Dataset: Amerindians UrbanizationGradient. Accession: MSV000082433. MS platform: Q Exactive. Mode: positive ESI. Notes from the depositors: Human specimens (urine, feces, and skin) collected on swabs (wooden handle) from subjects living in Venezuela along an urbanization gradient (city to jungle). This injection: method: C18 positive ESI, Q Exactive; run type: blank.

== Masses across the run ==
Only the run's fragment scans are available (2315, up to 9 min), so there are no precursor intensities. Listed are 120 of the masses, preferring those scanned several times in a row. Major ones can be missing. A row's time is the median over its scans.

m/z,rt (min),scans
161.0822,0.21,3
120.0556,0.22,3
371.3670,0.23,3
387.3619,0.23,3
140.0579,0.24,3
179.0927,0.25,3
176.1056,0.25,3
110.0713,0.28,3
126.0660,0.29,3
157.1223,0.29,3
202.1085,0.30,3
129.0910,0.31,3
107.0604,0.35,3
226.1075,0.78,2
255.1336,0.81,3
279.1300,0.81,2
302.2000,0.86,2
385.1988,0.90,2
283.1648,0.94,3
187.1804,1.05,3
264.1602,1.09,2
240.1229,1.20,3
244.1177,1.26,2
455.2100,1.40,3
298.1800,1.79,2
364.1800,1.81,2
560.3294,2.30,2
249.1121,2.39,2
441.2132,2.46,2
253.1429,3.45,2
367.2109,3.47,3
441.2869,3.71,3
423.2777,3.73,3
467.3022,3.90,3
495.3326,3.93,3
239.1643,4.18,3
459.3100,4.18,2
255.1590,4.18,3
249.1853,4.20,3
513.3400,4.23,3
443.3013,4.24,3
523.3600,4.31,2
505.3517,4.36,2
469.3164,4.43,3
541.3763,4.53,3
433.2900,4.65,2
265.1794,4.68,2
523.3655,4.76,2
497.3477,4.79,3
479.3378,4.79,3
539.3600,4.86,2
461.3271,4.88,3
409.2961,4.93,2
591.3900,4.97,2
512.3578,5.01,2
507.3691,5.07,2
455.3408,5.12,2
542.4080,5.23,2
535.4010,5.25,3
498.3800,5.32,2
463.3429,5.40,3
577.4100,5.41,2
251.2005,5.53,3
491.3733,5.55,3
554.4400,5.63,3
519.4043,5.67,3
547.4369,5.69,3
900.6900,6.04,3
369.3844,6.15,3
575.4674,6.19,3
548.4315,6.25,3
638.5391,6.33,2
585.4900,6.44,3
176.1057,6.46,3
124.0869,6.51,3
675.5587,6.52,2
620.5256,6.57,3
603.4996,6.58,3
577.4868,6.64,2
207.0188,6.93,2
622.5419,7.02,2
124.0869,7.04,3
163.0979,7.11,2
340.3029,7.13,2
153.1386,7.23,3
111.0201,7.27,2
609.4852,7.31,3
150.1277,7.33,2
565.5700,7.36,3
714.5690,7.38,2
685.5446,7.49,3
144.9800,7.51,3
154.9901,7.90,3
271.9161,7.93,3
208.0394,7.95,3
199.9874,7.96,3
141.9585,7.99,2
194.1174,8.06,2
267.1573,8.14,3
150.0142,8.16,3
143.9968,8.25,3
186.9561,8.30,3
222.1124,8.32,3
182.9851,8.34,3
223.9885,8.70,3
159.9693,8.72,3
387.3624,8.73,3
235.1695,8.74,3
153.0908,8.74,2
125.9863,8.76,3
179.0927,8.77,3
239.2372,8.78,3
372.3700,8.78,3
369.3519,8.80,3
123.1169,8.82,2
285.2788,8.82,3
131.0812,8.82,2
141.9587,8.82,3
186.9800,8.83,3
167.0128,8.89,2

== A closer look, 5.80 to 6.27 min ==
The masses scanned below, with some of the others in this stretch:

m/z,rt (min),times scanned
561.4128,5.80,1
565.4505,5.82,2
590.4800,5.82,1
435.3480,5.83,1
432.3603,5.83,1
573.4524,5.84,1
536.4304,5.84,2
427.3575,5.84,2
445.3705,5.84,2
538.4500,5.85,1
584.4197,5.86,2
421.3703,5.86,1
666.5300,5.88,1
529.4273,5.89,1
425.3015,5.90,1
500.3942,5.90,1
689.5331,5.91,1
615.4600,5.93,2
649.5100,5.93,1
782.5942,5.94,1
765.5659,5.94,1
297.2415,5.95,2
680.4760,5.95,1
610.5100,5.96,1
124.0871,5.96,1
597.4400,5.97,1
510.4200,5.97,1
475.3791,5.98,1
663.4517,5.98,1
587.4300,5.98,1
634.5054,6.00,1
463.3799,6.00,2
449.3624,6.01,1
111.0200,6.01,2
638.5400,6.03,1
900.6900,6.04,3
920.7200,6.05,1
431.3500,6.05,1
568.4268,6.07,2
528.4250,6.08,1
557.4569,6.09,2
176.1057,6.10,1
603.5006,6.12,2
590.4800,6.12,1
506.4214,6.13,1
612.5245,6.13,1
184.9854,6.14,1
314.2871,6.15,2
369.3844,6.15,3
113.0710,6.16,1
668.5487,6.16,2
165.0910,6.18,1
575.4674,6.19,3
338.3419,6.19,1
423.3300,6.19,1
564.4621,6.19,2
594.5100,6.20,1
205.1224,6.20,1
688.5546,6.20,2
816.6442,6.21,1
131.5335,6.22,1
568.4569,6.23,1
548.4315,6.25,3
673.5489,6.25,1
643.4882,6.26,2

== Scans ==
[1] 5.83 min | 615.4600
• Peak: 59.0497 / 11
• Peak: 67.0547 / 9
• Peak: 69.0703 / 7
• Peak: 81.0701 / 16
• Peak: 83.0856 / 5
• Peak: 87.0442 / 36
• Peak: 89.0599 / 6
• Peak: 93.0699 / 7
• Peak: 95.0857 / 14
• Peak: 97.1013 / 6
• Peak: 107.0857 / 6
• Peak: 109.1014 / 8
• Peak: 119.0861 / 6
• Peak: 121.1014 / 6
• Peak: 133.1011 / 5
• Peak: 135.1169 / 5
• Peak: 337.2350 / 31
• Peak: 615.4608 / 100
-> Ion C36H64NaO6+, likely [M+Na]+ of C36H64O6; structure open. This scan alone may not settle the call. Estimated probability 0.79.
Assigned peaks: 59.0497 = C3H7O+; 67.0547 = C5H7+; 69.0703 = C5H9+; 81.0701 = C6H9+; 83.0856 = C6H11+; 87.0442 = C4H7O2+; 93.0699 = C7H9+; 95.0857 = C7H11+; 97.1013 = C7H13+; 107.0857 = C8H11+; 109.1014 = C8H13+; 119.0861 = C9H11+; 135.1169 = C10H15+; 337.2350 = C18H34NaO4+; 615.4608 = precursor

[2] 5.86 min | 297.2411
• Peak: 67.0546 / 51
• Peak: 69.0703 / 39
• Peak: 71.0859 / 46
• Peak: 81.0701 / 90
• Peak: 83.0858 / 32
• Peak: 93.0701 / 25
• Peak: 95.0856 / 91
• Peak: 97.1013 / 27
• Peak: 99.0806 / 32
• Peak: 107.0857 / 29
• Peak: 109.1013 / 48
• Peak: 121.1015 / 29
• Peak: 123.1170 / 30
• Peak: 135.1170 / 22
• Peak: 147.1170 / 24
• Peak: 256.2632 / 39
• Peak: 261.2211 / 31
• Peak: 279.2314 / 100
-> Composition C18H33O3+; not identified further. This scan alone may not settle the call. Estimated probability 0.98.
Assigned peaks: 67.0546 = C5H7+; 69.0703 = C5H9+; 71.0859 = C5H11+; 81.0701 = C6H9+; 83.0858 = C6H11+; 93.0701 = C7H9+; 95.0856 = C7H11+; 97.1013 = C7H13+; 99.0806 = C6H11O+; 107.0857 = C8H11+; 109.1013 = C8H13+; 123.1170 = C9H15+; 135.1170 = C10H15+; 147.1170 = C11H15+; 261.2211 = C18H29O+; 279.2314 = C18H31O2+

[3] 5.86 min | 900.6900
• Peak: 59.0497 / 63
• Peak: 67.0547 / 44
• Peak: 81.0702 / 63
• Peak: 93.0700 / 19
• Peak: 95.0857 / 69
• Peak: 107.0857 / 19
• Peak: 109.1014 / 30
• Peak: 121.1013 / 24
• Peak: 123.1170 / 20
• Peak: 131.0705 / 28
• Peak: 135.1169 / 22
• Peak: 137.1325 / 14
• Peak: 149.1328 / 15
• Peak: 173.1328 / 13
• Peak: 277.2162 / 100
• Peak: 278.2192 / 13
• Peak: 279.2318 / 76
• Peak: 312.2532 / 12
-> Fragments with one fitting formula: 173.1328 C13H17+, 149.1328 C11H17+, 137.1325 C10H17+, 135.1169 C10H15+, 123.1170 C9H15+, 109.1014 C8H13+, 107.0857 C8H11+, 95.0857 C7H11+, 93.0700 C7H9+, 81.0702 C6H9+, 67.0547 C5H7+, 59.0497 C3H7O+.

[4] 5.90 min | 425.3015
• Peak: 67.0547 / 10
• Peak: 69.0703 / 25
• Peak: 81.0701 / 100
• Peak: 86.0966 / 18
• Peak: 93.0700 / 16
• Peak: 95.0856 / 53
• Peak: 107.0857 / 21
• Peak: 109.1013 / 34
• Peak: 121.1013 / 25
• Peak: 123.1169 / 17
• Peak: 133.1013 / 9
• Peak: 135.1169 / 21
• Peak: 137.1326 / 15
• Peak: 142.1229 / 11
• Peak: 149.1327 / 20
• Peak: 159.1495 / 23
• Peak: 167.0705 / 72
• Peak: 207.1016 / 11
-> Formula candidates: C23H41N2O5+ 0.56. Top candidate: [M+H]+ of C23H40N2O5. Under C23H41N2O5+: assigned ions: 207.1016 C12H15O3+, 167.0705 C9H11O3+, 159.1495 C8H19N2O+, 149.1327 C11H17+, 142.1229 C8H16NO+, 137.1326 C10H17+, 135.1169 C10H15+, 123.1169 C9H15+, 109.1013 C8H13+, 107.0857 C8H11+, 95.0856 C7H11+, 93.0700 C7H9+, 86.0966 C5H12N+, 81.0701 C6H9+, 69.0703 C5H9+, 67.0547 C5H7+.

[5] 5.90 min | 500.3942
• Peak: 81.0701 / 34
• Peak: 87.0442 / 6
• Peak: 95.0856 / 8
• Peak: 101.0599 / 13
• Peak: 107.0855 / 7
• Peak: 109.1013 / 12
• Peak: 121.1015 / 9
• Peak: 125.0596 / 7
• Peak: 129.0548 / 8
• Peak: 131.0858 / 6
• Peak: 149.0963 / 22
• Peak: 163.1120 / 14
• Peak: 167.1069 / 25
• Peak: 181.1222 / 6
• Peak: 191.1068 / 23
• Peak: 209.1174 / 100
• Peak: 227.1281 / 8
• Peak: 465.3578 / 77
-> Ion C28H54NO6+, likely [M+NH4]+ of C28H50O6; structure open. This scan alone may not settle the call. Estimated probability 0.85.
Assigned peaks: 81.0701 = C6H9+; 87.0442 = C4H7O2+; 95.0856 = C7H11+; 101.0599 = C5H9O2+; 107.0855 = C8H11+; 109.1013 = C8H13+; 125.0596 = C7H9O2+; 129.0548 = C6H9O3+; 131.0858 = C10H11+; 149.0963 = C10H13O+; 163.1120 = C11H15O+; 167.1069 = C10H15O2+; 181.1222 = C11H17O2+; 191.1068 = C12H15O2+; 209.1174 = C12H17O3+; 227.1281 = C12H19O4+; 465.3578 = C28H49O5+

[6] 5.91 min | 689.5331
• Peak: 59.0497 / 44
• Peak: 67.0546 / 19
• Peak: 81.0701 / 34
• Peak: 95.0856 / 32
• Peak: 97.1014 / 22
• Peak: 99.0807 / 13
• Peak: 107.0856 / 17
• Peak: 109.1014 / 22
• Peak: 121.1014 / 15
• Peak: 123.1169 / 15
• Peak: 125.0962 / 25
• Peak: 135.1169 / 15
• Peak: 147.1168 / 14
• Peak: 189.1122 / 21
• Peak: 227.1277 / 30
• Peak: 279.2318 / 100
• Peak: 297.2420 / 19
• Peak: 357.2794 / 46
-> Formula candidates: C42H73O7+ 0.54. Top candidate: [M+H]+ of C42H72O7. Under C42H73O7+: fragment formulas: 357.2794 C24H37O2+, 297.2420 C18H33O3+, 279.2318 C18H31O2+, 227.1277 C12H19O4+, 189.1122 C9H17O4+, 147.1168 C11H15+, 135.1169 C10H15+, 125.0962 C8H13O+, 123.1169 C9H15+, 109.1014 C8H13+, 107.0856 C8H11+, 99.0807 C6H11O+, 97.1014 C7H13+, 95.0856 C7H11+, 81.0701 C6H9+, 67.0546 C5H7+, 59.0497 C3H7O+.

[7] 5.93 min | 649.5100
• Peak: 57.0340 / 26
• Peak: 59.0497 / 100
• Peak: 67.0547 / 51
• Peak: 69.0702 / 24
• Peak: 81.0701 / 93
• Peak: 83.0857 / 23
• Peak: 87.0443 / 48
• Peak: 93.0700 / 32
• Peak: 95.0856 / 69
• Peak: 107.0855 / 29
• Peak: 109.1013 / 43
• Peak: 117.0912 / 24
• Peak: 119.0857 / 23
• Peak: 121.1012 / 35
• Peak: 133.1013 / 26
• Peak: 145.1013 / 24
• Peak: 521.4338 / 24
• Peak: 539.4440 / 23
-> Best ion formula, uncertain: C38H69N2O6+. This scan alone may not settle the call. Estimated probability 0.62.
Assigned peaks: 57.0340 = C3H5O+; 59.0497 = C3H7O+; 67.0547 = C5H7+; 69.0702 = C5H9+; 81.0701 = C6H9+; 83.0857 = C6H11+; 87.0443 = C4H7O2+; 93.0700 = C7H9+; 95.0856 = C7H11+; 107.0855 = C8H11+; 109.1013 = C8H13+; 117.0912 = C6H13O2+; 119.0857 = C9H11+; 145.1013 = C11H13+
Candidates for C38H65NO6 [M+NH4]+, with the chance of each: 0.20 CCCCCCCCCCCC(=O)OC1CCC2(C)C(CCC3C2CC(O)C2(C)C(C(C)CCC(=O)NCC(=O)O)CCC32)C1; 0.80 none of these

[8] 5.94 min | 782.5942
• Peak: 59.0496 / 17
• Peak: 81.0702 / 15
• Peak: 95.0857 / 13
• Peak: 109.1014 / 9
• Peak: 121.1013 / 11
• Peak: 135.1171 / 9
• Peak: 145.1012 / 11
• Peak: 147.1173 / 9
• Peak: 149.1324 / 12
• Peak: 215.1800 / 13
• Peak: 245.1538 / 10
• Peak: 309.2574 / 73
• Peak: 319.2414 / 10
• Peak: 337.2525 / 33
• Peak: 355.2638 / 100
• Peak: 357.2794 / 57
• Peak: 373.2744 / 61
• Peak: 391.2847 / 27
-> Ion C48H80NO7+, likely [M+NH4]+ of C48H76O7; structure open. Estimated probability 0.74.
Assigned peaks: 59.0496 = C3H7O+; 81.0702 = C6H9+; 95.0857 = C7H11+; 109.1014 = C8H13+; 135.1171 = C10H15+; 145.1012 = C11H13+; 147.1173 = C11H15+; 149.1324 = C11H17+; 215.1800 = C16H23+; 245.1538 = C16H21O2+; 309.2574 = C23H33+; 319.2414 = C24H31+; 337.2525 = C24H33O+; 355.2638 = C24H35O2+; 357.2794 = C24H37O2+; 373.2744 = C24H37O3+; 391.2847 = C24H39O4+
Candidates for C48H76O7 [M+NH4]+, with the chance of each: 0.35 CC(CCC(=O)OC1CCC2(C)C(CCC3C2CC(O)C2(C)C(C(C)CCC(=O)O)CCC32)C1)C1CCC2C3CCC4CC(O)CCC4(C)C3CC(=O)C12C; 0.06 CC(CCC(=O)OC1CCC2(C)C(C1)CC(O)C1C2CCC2(C)C(C(C)CCC(=O)O)CCC12)C1CCC2C3C(=O)CC4CC(O)CCC4(C)C3CCC12C; 0.59 none of these

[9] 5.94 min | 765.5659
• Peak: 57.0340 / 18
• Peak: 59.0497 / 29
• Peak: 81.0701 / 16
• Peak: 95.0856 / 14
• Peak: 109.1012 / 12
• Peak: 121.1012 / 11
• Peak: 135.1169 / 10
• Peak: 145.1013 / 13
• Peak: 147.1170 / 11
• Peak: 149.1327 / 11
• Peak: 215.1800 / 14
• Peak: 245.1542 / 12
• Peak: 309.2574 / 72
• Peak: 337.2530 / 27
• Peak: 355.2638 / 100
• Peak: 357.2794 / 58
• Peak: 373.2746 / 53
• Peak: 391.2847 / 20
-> Elutes with scan 8, and the two masses fit one molecule, C48H76O7, as [M+NH4]+ there and [M+H]+ here. That would make the ion C48H77O7+.
Assigned peaks: 57.0340 = C3H5O+; 59.0497 = C3H7O+; 81.0701 = C6H9+; 95.0856 = C7H11+; 109.1012 = C8H13+; 135.1169 = C10H15+; 145.1013 = C11H13+; 147.1170 = C11H15+; 149.1327 = C11H17+; 215.1800 = C16H23+; 245.1542 = C16H21O2+; 309.2574 = C23H33+; 337.2530 = C24H33O+; 355.2638 = C24H35O2+; 357.2794 = C24H37O2+; 373.2746 = C24H37O3+; 391.2847 = C24H39O4+
Candidates for C48H76O7 [M+H]+, with the chance of each: 0.29 CC(CCC(=O)OC1CCC2(C)C(CCC3C2CC(O)C2(C)C(C(C)CCC(=O)O)CCC32)C1)C1CCC2C3CCC4CC(O)CCC4(C)C3CC(=O)C12C; 0.04 CC(CCC(=O)O)C1CCC2C3C(O)CC4CC(OC(=O)CCC(C)C5CCC6C7CCC8CC(O)CCC8(C)C7CC(=O)C56C)CCC4(C)C3CCC12C (in silico); 0.67 none of these

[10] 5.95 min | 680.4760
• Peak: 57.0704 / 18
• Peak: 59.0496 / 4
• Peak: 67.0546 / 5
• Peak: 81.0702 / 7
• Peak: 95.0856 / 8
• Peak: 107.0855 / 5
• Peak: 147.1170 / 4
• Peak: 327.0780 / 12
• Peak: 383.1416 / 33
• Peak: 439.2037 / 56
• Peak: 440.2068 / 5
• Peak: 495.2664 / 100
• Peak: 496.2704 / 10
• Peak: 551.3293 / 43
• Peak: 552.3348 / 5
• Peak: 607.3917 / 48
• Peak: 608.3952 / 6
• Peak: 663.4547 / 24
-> [M+NH4]+ of C42H63O4P, probably Tris(2,4-di-tert-butylphenyl)phosphate, CC(C)(C)c1ccc(OP(=O)(Oc2ccc(C(C)(C)C)cc2C(C)(C)C)Oc2ccc(C(C)(C)C)cc2C(C)(C)C)c(C(C)(C)C)c1. Estimated probability 0.84.
Assigned peaks: 57.0704 = C4H9+ from *C(C)(C)C; 59.0496 = C3H7O+; 67.0546 = C5H7+; 81.0702 = C6H9+; 95.0856 = C7H11+; 107.0855 = C8H11+; 147.1170 = C11H15+; 327.0780 = C18H16O4P+; 383.1416 = C22H24O4P+; 439.2037 = C26H32O4P+; 495.2664 = C30H40O4P+; 551.3293 = C34H48O4P+; 607.3917 = C38H56O4P+; 663.4547 = C42H64O4P+
Candidates for C42H63O4P [M+NH4]+, with the chance of each: 0.84 Tris(2,4-di-tert-butylphenyl)phosphate, CC(C)(C)c1ccc(OP(=O)(Oc2ccc(C(C)(C)C)cc2C(C)(C)C)Oc2ccc(C(C)(C)C)cc2C(C)(C)C)c(C(C)(C)C)c1; 0.16 none of these

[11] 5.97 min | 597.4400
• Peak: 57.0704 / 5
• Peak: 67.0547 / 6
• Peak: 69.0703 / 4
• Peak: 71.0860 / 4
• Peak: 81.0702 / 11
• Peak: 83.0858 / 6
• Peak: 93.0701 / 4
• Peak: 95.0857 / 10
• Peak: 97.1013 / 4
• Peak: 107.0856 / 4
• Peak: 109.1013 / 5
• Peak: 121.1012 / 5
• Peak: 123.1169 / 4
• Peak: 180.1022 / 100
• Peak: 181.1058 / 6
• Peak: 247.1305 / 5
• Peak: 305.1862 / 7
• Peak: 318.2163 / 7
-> Fragments with one fitting formula: 109.1013 C8H13+, 95.0857 C7H11+, 83.0858 C6H11+, 81.0702 C6H9+, 67.0547 C5H7+.

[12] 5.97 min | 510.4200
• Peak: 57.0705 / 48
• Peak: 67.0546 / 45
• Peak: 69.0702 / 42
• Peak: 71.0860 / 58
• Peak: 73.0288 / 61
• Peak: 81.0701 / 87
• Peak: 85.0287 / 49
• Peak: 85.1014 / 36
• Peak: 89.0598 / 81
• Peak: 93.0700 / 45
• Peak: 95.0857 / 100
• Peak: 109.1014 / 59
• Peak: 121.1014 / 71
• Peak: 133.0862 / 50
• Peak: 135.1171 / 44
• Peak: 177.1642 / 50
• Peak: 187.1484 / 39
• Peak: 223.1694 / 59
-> Fragments with one fitting formula: 135.1171 C10H15+, 109.1014 C8H13+, 95.0857 C7H11+, 93.0700 C7H9+, 89.0598 C4H9O2+, 85.1014 C6H13+, 85.0287 C4H5O2+, 81.0701 C6H9+, 73.0288 C3H5O2+, 71.0860 C5H11+, 69.0702 C5H9+, 67.0546 C5H7+, 57.0705 C4H9+. Commonly read as 89.0598 (polyethylene glycol unit), though other structures fit.

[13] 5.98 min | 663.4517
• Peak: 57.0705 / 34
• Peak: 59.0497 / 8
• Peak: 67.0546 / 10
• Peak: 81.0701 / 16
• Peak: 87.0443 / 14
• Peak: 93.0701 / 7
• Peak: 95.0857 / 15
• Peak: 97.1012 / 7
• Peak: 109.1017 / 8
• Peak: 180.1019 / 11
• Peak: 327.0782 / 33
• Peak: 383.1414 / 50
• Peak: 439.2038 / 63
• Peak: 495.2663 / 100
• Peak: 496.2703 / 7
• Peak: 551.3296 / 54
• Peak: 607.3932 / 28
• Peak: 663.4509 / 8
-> Comes out with scan 10, and together they fit one molecule, C42H63O4P, as [M+NH4]+ there and [M+H]+ here. Going by this scan only: Fragments with one fitting formula: 109.1017 C8H13+, 97.1012 C7H13+, 95.0857 C7H11+, 93.0701 C7H9+, 87.0443 C4H7O2+, 81.0701 C6H9+, 67.0546 C5H7+, 59.0497 C3H7O+, 57.0705 C4H9+. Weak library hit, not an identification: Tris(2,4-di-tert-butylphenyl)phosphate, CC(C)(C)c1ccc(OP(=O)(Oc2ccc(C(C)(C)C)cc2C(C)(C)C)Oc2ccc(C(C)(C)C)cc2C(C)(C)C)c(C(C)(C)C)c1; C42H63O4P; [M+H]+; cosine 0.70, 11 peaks.

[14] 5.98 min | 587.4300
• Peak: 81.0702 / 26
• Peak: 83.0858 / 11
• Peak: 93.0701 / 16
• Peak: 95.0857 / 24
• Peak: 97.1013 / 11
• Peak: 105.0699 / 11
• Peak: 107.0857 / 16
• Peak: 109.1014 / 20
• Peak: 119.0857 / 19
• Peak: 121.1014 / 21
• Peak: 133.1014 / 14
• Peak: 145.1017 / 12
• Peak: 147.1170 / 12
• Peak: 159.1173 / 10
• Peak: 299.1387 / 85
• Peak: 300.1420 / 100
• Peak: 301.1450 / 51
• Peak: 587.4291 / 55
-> Best ion formula, uncertain: C34H60NaO6+. This ion alone may not settle the call. Estimated probability 0.65.
Assigned peaks: 81.0702 = C6H9+; 83.0858 = C6H11+; 93.0701 = C7H9+; 95.0857 = C7H11+; 97.1013 = C7H13+; 105.0699 = C8H9+; 107.0857 = C8H11+; 109.1014 = C8H13+; 119.0857 = C9H11+; 145.1017 = C11H13+; 147.1170 = C11H15+; 159.1173 = C12H15+; 587.4291 = precursor

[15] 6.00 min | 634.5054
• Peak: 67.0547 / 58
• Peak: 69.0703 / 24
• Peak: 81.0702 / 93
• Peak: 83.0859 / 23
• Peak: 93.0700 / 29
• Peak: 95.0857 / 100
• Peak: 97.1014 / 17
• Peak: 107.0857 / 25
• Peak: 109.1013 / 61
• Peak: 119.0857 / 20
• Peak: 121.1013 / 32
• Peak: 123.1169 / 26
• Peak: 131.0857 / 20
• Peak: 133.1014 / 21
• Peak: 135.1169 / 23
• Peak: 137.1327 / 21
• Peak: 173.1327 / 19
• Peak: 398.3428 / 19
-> Formula candidates: C38H68NO6+ 0.51. Top candidate: [M+NH4]+ of C38H64O6. Under C38H68NO6+: fragment formulas: 398.3428 C27H44NO+, 173.1327 C13H17+, 137.1327 C10H17+, 135.1169 C10H15+, 131.0857 C10H11+, 123.1169 C9H15+, 119.0857 C9H11+, 109.1013 C8H13+, 107.0857 C8H11+, 97.1014 C7H13+, 95.0857 C7H11+, 93.0700 C7H9+, 83.0859 C6H11+, 81.0702 C6H9+, 69.0703 C5H9+, 67.0547 C5H7+.

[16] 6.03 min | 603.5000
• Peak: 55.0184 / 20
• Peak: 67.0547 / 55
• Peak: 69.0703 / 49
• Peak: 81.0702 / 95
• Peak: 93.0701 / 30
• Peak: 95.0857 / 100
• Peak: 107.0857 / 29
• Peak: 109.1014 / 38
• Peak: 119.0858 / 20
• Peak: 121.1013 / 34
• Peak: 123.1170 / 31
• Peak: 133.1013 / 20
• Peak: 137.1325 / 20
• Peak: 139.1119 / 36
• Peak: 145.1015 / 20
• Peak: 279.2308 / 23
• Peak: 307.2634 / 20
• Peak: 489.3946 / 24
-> Best ion formula, uncertain: C38H67O5+. This scan alone may not settle the call. Estimated probability 0.72.
Assigned peaks: 55.0184 = C3H3O+; 67.0547 = C5H7+; 69.0703 = C5H9+; 81.0702 = C6H9+; 93.0701 = C7H9+; 95.0857 = C7H11+; 107.0857 = C8H11+; 109.1014 = C8H13+; 119.0858 = C9H11+; 123.1170 = C9H15+; 137.1325 = C10H17+; 139.1119 = C9H15O+; 145.1015 = C11H13+; 279.2308 = C18H31O2+; 307.2634 = C20H35O2+; 489.3946 = C31H53O4+

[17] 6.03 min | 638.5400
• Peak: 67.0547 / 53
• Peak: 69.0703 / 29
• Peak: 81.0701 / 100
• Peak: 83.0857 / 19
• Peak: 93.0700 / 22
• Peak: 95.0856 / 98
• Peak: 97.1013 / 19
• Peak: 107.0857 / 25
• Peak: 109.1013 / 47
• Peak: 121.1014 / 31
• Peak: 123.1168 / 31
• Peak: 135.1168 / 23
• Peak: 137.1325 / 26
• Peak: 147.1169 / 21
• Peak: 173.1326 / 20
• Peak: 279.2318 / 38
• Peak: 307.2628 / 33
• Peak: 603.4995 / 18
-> Ion C38H72NO6+, likely [M+NH4]+ of C38H68O6; structure open. Estimated probability 0.78.
Assigned peaks: 67.0547 = C5H7+; 69.0703 = C5H9+; 81.0701 = C6H9+; 83.0857 = C6H11+; 93.0700 = C7H9+; 95.0856 = C7H11+; 97.1013 = C7H13+; 107.0857 = C8H11+; 109.1013 = C8H13+; 123.1168 = C9H15+; 135.1168 = C10H15+; 137.1325 = C10H17+; 147.1169 = C11H15+; 173.1326 = C13H17+; 279.2318 = C18H31O2+; 307.2628 = C20H35O2+; 603.4995 = C38H67O5+

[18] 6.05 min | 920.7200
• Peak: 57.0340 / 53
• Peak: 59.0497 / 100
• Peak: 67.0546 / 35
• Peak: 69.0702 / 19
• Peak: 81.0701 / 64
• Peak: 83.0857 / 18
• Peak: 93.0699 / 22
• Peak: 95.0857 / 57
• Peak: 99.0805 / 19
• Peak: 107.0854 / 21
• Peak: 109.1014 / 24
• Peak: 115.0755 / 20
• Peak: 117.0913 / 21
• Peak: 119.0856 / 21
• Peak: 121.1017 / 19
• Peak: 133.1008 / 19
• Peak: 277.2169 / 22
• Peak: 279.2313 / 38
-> Fragments with one fitting formula: 119.0856 C9H11+, 109.1014 C8H13+, 107.0854 C8H11+, 95.0857 C7H11+, 93.0699 C7H9+, 83.0857 C6H11+, 81.0701 C6H9+, 69.0702 C5H9+, 67.0546 C5H7+, 59.0497 C3H7O+, 57.0340 C3H5O+.

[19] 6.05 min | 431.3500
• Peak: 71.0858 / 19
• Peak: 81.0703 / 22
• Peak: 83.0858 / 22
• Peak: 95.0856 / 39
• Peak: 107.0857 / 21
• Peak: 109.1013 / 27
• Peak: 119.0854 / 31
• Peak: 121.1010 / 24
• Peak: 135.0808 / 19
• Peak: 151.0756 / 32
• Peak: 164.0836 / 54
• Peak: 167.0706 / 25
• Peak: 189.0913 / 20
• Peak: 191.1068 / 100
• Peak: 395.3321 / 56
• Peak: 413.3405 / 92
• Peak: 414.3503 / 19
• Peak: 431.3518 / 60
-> Best ion formula, uncertain: C28H47O3+. Estimated probability 0.70.
Assigned peaks: 71.0858 = C5H11+; 81.0703 = C6H9+; 83.0858 = C6H11+; 95.0856 = C7H11+; 107.0857 = C8H11+; 109.1013 = C8H13+; 119.0854 = C9H11+; 135.0808 = C9H11O+; 151.0756 = C9H11O2+; 164.0836 = C10H12O2+•; 167.0706 = C9H11O3+; 189.0913 = C12H13O2+; 191.1068 = C12H15O2+; 395.3321 = C28H43O+; 413.3405 = C28H45O2+; 414.3503 = C28H46O2+•; 431.3518 = precursor

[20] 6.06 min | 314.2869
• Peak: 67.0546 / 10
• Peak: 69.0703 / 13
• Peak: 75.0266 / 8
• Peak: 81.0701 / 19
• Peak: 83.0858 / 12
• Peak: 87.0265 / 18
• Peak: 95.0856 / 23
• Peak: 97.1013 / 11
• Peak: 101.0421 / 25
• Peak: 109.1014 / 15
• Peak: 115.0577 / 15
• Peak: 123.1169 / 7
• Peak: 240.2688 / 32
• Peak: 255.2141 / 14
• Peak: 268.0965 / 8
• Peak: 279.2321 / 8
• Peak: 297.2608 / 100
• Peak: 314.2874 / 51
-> Mass differences fit NH3 to 297.2608, C3H9N to 255.2141. Formula candidates: C19H40NS+ 0.51. Top candidate: [M+H]+ of C19H39NS. Under C19H40NS+: peaks explained: 297.2608 C19H37S+, 255.2141 C16H31S+, 240.2688 C16H34N+, 123.1169 C9H15+, 115.0577 C6H11S+, 109.1014 C8H13+, 101.0421 C5H9S+, 97.1013 C7H13+, 95.0856 C7H11+, 87.0265 C4H7S+, 83.0858 C6H11+, 81.0701 C6H9+, 75.0266 C3H7S+, 69.0703 C5H9+, 67.0546 C5H7+.

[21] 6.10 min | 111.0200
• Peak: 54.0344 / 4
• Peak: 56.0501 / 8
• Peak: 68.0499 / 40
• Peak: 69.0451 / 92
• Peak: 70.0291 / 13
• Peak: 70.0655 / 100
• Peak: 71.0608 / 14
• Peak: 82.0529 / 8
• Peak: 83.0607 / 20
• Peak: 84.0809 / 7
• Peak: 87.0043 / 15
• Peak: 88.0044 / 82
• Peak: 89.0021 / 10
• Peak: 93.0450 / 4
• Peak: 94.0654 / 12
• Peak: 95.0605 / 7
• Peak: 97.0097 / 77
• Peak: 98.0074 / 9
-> No confident match or formula.

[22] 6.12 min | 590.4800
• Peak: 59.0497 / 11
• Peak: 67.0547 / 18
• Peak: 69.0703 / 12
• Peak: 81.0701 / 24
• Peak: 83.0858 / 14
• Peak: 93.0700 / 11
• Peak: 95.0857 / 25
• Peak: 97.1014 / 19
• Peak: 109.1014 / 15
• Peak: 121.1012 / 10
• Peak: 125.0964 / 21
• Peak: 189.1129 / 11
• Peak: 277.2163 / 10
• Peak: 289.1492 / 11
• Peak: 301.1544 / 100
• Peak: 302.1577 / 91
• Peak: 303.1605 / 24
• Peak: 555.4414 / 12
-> Mass differences fit H2O + NH3 to 555.4414. Fragments with one fitting formula: 109.1014 C8H13+, 97.1014 C7H13+, 95.0857 C7H11+, 93.0700 C7H9+, 83.0858 C6H11+, 81.0701 C6H9+, 69.0703 C5H9+, 67.0547 C5H7+, 59.0497 C3H7O+.

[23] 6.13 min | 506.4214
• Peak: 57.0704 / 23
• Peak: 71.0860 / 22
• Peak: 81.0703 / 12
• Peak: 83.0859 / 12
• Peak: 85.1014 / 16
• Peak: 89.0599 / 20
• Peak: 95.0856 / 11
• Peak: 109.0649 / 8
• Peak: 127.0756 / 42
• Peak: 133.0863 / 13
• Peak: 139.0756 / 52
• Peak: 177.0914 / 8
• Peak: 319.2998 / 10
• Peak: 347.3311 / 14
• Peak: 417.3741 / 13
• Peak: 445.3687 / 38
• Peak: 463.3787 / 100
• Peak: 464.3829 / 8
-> Best ion formula, uncertain: C31H56NO4+. Estimated probability 0.70.
Assigned peaks: 57.0704 = C4H9+; 71.0860 = C5H11+; 81.0703 = C6H9+; 83.0859 = C6H11+; 85.1014 = C6H13+; 95.0856 = C7H11+; 109.0649 = C7H9O+; 127.0756 = C7H11O2+; 139.0756 = C8H11O2+; 177.0914 = C11H13O2+; 319.2998 = C22H39O+; 347.3311 = C24H43O+; 417.3741 = C28H49O2+; 445.3687 = C29H49O3+; 463.3787 = C29H51O4+

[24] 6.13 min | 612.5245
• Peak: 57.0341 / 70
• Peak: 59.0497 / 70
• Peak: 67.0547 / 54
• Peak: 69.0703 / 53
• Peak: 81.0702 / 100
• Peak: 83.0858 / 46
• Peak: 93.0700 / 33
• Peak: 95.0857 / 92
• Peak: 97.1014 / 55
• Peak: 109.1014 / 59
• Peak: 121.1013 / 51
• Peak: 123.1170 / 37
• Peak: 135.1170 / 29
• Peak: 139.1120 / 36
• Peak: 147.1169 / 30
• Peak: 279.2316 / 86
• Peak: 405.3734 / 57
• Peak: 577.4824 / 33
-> Probably FA 36:3;O4, C36H66O6, as [M+NH4]+. Estimated probability 0.80.
Assigned peaks: 57.0341 = C3H5O+; 59.0497 = C3H7O+; 67.0547 = C5H7+; 69.0703 = C5H9+; 81.0702 = C6H9+; 83.0858 = C6H11+; 93.0700 = C7H9+; 95.0857 = C7H11+; 97.1014 = C7H13+; 109.1014 = C8H13+; 123.1170 = C9H15+; 135.1170 = C10H15+; 139.1120 = C9H15O+; 147.1169 = C11H15+; 279.2316 = C18H31O2+; 405.3734 = C27H49O2+; 577.4824 = C36H65O5+

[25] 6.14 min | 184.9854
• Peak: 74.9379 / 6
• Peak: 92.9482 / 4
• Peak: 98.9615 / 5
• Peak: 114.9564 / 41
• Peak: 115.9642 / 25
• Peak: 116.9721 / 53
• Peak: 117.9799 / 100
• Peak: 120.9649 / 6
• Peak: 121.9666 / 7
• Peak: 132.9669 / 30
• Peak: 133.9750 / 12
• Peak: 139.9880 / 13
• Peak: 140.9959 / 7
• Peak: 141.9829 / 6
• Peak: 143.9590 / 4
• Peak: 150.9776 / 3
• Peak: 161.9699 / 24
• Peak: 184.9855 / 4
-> Likely inorganic or metal-containing ion. Estimated probability 0.80.

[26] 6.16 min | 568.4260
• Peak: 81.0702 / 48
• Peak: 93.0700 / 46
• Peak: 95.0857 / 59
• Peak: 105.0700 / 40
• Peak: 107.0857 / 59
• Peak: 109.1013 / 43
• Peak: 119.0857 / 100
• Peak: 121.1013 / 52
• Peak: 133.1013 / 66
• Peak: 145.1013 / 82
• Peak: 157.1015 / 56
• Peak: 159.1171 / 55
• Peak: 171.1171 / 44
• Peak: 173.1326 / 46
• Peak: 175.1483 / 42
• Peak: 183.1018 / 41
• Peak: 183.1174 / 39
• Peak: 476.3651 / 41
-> Fragments with one fitting formula: 173.1326 C13H17+, 171.1171 C13H15+, 159.1171 C12H15+, 157.1015 C12H13+, 145.1013 C11H13+, 119.0857 C9H11+, 109.1013 C8H13+, 107.0857 C8H11+, 105.0700 C8H9+, 95.0857 C7H11+, 93.0700 C7H9+, 81.0702 C6H9+.

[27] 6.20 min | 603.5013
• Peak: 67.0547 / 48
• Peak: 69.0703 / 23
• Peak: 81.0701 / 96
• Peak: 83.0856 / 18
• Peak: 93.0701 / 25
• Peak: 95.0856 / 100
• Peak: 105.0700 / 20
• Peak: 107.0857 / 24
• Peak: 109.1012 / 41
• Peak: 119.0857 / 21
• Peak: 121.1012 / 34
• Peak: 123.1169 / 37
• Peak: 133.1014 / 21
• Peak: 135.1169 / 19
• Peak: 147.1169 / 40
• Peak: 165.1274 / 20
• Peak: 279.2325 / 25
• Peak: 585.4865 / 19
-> Best ion formula, uncertain: C38H67O5+. Estimated probability 0.78.
Assigned peaks: 67.0547 = C5H7+; 69.0703 = C5H9+; 81.0701 = C6H9+; 83.0856 = C6H11+; 93.0701 = C7H9+; 95.0856 = C7H11+; 105.0700 = C8H9+; 107.0857 = C8H11+; 109.1012 = C8H13+; 119.0857 = C9H11+; 123.1169 = C9H15+; 135.1169 = C10H15+; 147.1169 = C11H15+; 165.1274 = C11H17O+; 279.2325 = C18H31O2+; 585.4865 = C38H65O4+

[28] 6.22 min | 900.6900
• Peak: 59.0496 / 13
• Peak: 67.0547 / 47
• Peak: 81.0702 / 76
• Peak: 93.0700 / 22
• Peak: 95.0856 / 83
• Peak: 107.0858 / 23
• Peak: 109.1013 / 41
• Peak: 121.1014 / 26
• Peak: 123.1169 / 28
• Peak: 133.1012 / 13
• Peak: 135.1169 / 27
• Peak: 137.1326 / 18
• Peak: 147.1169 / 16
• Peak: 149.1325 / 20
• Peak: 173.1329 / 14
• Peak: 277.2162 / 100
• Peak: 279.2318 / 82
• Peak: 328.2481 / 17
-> Fragments with one fitting formula: 173.1329 C13H17+, 149.1325 C11H17+, 147.1169 C11H15+, 137.1326 C10H17+, 135.1169 C10H15+, 123.1169 C9H15+, 109.1013 C8H13+, 107.0858 C8H11+, 95.0856 C7H11+, 93.0700 C7H9+, 81.0702 C6H9+, 67.0547 C5H7+, 59.0496 C3H7O+.

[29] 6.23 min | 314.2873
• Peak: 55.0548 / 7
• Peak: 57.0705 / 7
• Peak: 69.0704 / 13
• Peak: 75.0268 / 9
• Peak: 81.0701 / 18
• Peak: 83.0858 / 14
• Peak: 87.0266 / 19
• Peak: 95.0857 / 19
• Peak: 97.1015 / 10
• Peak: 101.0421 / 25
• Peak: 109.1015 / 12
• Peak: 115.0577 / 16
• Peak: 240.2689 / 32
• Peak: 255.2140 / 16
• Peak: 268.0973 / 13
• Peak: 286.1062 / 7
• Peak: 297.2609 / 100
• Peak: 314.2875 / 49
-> Mass differences fit NH3 to 297.2609, C3H9N to 255.2140. Formula candidates: C19H40NS+ 0.53. Top candidate: [M+H]+ of C19H39NS. Under C19H40NS+: assigned ions: 297.2609 C19H37S+, 255.2140 C16H31S+, 240.2689 C16H34N+, 115.0577 C6H11S+, 109.1015 C8H13+, 101.0421 C5H9S+, 97.1015 C7H13+, 95.0857 C7H11+, 87.0266 C4H7S+, 83.0858 C6H11+, 81.0701 C6H9+, 75.0268 C3H7S+, 69.0704 C5H9+, 57.0705 C4H9+, 55.0548 C4H7+.

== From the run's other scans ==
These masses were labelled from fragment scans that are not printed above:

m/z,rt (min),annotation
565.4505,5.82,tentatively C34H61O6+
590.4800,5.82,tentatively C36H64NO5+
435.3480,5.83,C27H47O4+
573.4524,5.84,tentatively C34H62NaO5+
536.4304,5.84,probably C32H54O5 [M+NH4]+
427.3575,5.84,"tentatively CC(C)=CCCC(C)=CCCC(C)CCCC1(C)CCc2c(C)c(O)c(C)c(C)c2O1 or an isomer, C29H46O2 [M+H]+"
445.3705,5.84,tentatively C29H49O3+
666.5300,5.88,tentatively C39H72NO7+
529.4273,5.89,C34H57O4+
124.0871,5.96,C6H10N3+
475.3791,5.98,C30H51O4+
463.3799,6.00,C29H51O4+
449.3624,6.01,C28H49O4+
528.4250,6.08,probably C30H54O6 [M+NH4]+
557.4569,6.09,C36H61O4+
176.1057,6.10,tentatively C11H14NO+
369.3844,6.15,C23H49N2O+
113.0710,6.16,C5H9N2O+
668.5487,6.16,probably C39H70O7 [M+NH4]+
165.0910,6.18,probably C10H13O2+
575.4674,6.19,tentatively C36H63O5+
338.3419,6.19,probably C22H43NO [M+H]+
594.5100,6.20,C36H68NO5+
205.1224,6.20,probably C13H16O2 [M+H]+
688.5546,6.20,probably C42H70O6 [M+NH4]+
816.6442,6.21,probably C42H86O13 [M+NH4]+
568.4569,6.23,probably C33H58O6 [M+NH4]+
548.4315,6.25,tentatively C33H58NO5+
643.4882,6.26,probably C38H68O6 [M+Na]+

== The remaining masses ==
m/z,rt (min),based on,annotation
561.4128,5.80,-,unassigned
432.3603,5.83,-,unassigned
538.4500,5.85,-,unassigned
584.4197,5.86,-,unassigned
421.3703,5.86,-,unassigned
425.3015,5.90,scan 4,unassigned
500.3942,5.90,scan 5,probably C28H50O6 [M+NH4]+
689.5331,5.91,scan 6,unassigned
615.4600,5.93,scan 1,probably C36H64O6 [M+Na]+
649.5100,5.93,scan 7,tentatively C38H69N2O6+
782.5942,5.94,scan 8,probably C48H76O7 [M+NH4]+
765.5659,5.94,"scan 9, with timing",probably [M+H]+ of the molecule that gives 782.5942 (C48H76O7)
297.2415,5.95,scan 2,probably C18H33O3+
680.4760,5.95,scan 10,"likely Tris(2,4-di-tert-butylphenyl)phosphate, C42H63O4P [M+NH4]+, usually a lab contaminant"
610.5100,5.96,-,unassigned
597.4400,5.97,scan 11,unassigned
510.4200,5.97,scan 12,unassigned
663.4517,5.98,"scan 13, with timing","probably [M+H]+ of the molecule that gives 680.4760 (likely Tris(2,4-di-tert-butylphenyl)phosphate), usually a lab contaminant"
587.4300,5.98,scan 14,tentatively C34H60NaO6+
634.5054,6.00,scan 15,unassigned
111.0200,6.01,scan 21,unassigned
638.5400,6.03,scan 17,probably C38H68O6 [M+NH4]+
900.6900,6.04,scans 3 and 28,unassigned
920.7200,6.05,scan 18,unassigned
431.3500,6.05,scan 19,tentatively C28H47O3+
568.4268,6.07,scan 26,unassigned
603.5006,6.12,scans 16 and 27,tentatively C38H67O5+
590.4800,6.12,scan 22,unassigned
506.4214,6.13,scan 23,tentatively C31H56NO4+
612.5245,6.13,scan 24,"likely FA 36:3;O4, C36H66O6 [M+NH4]+"
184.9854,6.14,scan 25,probably an inorganic or metal-containing ion
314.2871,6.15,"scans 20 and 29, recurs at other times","unassigned (perhaps background, or a peak's tail)"
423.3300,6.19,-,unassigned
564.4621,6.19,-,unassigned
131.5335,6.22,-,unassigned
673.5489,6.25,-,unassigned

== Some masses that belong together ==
- At 5.94 min, 2 masses probably come from one molecule, C48H76O7: 782.5942 [M+NH4]+ and 765.5659 [M+H]+.
- At 5.95 min, 2 masses probably come from one molecule, likely Tris(2,4-di-tert-butylphenyl)phosphate (C42H63O4P), usually a lab contaminant: 680.4760 [M+NH4]+ and 663.4517 [M+H]+.